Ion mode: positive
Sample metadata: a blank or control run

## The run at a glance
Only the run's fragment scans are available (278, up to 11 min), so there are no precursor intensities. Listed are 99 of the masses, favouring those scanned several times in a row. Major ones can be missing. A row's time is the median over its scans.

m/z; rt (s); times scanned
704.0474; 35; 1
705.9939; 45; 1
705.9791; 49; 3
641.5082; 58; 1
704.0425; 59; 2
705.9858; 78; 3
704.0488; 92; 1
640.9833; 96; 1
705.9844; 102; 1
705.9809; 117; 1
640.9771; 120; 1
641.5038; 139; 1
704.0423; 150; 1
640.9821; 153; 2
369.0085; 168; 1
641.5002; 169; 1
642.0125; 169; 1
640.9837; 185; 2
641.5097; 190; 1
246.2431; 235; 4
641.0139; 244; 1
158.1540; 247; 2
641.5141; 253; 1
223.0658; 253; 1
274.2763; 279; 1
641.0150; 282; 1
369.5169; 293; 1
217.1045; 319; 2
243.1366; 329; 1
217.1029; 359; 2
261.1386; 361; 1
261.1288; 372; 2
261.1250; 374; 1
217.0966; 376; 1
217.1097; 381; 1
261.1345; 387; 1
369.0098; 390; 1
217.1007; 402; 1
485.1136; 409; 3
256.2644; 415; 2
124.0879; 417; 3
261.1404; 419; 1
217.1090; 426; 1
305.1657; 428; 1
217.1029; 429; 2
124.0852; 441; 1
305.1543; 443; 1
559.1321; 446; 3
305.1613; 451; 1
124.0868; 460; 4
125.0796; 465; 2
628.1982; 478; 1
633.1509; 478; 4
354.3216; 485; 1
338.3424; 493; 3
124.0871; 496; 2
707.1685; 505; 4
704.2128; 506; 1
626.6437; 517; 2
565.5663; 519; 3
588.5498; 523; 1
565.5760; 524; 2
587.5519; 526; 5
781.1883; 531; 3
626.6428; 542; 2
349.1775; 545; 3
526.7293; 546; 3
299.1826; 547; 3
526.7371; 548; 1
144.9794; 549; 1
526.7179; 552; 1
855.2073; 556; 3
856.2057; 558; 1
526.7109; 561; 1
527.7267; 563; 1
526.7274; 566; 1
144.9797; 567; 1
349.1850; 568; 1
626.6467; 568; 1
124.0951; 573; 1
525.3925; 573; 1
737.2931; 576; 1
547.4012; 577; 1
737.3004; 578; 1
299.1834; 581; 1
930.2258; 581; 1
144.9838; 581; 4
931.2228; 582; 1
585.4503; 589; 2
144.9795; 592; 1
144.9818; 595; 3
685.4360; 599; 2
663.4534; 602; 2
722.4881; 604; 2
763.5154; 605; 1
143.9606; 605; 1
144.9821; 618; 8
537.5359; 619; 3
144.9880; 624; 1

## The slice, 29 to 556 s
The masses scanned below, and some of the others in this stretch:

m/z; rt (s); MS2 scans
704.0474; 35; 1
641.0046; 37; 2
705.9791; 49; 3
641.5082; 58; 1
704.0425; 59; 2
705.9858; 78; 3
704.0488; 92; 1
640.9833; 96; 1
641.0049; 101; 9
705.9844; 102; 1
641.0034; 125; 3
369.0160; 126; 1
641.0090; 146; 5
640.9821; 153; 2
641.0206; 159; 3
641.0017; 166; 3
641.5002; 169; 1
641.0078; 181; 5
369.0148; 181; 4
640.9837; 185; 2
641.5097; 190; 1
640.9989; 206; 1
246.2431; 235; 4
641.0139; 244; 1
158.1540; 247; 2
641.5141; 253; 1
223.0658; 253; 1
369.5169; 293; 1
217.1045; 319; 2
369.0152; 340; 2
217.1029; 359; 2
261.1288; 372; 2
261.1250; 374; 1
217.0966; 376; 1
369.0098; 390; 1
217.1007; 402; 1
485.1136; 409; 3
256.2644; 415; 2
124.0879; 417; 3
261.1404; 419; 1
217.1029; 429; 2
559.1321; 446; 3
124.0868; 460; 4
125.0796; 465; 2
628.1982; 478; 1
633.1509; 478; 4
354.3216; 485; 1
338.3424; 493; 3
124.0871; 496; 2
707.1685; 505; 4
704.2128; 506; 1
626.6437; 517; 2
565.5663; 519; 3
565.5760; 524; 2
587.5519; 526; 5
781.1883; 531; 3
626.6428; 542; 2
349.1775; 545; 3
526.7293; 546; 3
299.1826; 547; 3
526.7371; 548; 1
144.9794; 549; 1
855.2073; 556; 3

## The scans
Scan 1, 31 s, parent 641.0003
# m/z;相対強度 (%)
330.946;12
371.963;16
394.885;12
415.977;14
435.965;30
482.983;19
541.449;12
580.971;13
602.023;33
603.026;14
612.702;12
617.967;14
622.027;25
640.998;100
Reads as inorganic or metal-containing ion.

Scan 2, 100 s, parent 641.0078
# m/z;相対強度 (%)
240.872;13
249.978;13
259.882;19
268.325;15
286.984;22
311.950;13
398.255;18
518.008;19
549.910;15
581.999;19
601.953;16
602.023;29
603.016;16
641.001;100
Reads as inorganic or metal-containing ion.

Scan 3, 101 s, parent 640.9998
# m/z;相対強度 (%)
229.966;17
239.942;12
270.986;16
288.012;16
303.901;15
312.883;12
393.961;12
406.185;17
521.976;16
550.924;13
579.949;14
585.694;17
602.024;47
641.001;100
Reads as inorganic or metal-containing ion.

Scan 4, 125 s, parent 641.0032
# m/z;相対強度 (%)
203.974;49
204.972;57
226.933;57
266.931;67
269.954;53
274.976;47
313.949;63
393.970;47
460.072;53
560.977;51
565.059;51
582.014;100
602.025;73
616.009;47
Reads as inorganic or metal-containing ion.

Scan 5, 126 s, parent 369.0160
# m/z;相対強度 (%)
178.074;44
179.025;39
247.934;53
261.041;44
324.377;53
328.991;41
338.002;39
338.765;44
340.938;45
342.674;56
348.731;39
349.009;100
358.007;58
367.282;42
Neutral losses: HF to 349.009.

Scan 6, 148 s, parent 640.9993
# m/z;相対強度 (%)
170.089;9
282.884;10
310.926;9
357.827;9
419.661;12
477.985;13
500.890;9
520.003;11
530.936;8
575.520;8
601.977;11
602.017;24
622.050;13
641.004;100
Reads as inorganic or metal-containing ion.

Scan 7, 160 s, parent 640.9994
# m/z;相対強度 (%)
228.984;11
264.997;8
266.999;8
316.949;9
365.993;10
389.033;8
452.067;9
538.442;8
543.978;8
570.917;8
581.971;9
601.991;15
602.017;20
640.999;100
Reads as inorganic or metal-containing ion.

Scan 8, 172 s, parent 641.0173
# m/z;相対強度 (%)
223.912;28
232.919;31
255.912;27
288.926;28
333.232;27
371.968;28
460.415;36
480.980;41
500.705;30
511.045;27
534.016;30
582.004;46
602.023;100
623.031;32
Reads as inorganic or metal-containing ion.

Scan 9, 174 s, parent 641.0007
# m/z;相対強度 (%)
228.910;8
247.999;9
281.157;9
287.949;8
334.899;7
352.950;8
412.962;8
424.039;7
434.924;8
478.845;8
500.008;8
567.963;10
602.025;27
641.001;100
Reads as inorganic or metal-containing ion.

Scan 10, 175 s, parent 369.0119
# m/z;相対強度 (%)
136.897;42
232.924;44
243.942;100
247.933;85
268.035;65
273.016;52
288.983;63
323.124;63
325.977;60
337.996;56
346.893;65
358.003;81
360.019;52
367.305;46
Reads as inorganic or metal-containing ion.

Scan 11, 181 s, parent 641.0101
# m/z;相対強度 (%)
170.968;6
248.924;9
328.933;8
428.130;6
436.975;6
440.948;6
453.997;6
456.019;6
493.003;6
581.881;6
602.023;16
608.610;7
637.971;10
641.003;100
Reads as inorganic or metal-containing ion.

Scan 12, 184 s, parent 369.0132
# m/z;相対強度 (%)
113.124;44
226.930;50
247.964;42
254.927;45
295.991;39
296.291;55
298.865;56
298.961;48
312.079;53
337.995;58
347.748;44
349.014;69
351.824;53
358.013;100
Reads as inorganic or metal-containing ion.

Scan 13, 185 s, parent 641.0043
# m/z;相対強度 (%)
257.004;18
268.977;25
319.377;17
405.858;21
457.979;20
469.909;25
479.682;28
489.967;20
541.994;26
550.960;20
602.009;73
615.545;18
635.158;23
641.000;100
Reads as inorganic or metal-containing ion.

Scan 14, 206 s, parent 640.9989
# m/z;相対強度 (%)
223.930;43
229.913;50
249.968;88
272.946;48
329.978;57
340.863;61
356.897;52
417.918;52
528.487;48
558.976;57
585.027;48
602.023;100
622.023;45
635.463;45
Reads as inorganic or metal-containing ion.

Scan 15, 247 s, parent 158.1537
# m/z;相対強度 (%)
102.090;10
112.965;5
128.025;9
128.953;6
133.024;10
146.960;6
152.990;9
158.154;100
Best ion formula, uncertain: C9H20NO+.

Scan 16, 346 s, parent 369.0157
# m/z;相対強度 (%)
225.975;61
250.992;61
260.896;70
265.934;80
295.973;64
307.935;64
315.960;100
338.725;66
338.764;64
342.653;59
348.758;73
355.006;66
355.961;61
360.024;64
Reads as inorganic or metal-containing ion.

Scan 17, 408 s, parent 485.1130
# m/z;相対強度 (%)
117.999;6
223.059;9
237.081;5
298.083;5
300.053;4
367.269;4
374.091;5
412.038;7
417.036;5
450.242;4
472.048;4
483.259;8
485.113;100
Best ion formula, uncertain: C23H21F3N2NaO3S+. Another ion of the same compound would help confirm this.

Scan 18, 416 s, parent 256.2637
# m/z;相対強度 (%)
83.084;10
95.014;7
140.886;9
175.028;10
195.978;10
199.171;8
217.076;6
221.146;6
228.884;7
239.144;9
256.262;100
Best ion formula, uncertain: C16H34NO+.

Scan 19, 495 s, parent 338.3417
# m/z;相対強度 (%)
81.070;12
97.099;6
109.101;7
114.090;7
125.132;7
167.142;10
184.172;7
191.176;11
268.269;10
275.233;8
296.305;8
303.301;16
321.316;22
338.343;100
Neutral losses: NH3 to 321.316.

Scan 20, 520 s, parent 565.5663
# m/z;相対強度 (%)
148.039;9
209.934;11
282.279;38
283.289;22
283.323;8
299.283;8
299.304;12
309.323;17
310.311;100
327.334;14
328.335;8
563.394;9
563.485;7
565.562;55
Tentative formulas, best first: C36H73N2O2+, score 0.25.

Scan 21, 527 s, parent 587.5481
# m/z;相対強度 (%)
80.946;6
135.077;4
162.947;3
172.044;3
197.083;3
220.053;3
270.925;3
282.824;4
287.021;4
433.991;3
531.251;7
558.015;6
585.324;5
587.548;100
Best ion formula, uncertain: C36H72N2NaO2+. Another ion of the same compound would help confirm this.

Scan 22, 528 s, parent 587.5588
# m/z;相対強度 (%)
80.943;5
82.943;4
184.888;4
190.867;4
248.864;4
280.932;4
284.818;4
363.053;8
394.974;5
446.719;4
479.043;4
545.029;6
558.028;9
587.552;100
Reads as inorganic or metal-containing ion.

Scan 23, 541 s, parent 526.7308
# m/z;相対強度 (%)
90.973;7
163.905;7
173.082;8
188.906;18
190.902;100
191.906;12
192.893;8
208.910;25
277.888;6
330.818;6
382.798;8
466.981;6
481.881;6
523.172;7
Reads as inorganic or metal-containing ion.

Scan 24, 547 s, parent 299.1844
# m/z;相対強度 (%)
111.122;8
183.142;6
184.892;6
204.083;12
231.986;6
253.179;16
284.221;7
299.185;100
Best ion formula, uncertain: C16H27O5+. A better scan would help confirm this.

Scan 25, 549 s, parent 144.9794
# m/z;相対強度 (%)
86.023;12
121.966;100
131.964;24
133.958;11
Reads as inorganic or metal-containing ion. A better scan would help confirm this.

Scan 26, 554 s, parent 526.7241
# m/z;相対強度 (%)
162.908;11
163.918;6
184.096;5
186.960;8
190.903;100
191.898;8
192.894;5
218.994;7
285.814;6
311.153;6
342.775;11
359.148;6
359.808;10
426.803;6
Reads as inorganic or metal-containing ion.

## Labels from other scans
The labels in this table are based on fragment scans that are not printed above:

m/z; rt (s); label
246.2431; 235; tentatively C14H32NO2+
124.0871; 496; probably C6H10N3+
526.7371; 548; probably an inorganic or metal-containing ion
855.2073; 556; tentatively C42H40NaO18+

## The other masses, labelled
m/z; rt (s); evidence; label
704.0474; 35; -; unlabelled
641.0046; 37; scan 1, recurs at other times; probably an inorganic or metal-containing ion (perhaps background, or a peak's tail)
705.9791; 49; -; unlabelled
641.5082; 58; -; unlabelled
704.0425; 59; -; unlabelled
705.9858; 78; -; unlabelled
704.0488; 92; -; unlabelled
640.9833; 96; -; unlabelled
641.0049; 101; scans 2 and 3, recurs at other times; probably an inorganic or metal-containing ion (perhaps background, or a peak's tail)
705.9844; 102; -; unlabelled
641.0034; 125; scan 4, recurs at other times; probably an inorganic or metal-containing ion (perhaps background, or a peak's tail)
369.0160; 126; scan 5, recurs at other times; unlabelled (perhaps background, or a peak's tail)
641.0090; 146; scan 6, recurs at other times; probably an inorganic or metal-containing ion (perhaps background, or a peak's tail)
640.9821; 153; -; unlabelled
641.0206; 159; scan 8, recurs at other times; probably an inorganic or metal-containing ion (perhaps background, or a peak's tail)
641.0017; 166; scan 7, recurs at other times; probably an inorganic or metal-containing ion (perhaps background, or a peak's tail)
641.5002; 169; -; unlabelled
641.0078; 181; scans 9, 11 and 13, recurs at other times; probably an inorganic or metal-containing ion (perhaps background, or a peak's tail)
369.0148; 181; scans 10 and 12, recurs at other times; probably an inorganic or metal-containing ion (perhaps background, or a peak's tail)
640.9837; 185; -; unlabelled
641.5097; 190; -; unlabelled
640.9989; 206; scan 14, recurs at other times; probably an inorganic or metal-containing ion (perhaps background, or a peak's tail)
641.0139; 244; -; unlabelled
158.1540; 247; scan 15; tentatively C9H20NO+
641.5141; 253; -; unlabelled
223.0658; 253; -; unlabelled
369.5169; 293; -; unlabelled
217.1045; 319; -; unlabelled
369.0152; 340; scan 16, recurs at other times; probably an inorganic or metal-containing ion (perhaps background, or a peak's tail)
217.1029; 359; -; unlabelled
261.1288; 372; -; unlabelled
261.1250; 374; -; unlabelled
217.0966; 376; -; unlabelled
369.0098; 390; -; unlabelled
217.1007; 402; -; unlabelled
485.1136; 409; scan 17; tentatively C23H21F3N2NaO3S+
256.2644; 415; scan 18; tentatively C16H34NO+
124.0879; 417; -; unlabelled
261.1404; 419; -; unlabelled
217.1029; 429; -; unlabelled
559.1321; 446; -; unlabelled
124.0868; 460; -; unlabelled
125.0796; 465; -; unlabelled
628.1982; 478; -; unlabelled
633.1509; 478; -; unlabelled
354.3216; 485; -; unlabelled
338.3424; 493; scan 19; unlabelled
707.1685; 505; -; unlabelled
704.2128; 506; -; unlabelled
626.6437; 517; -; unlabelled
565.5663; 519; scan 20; unlabelled
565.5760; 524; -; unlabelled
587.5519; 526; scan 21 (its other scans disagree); tentatively C36H72N2NaO2+
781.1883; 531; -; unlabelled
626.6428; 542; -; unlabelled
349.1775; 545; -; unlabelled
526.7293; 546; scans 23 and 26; probably an inorganic or metal-containing ion
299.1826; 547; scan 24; tentatively C16H27O5+
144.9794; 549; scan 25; probably an inorganic or metal-containing ion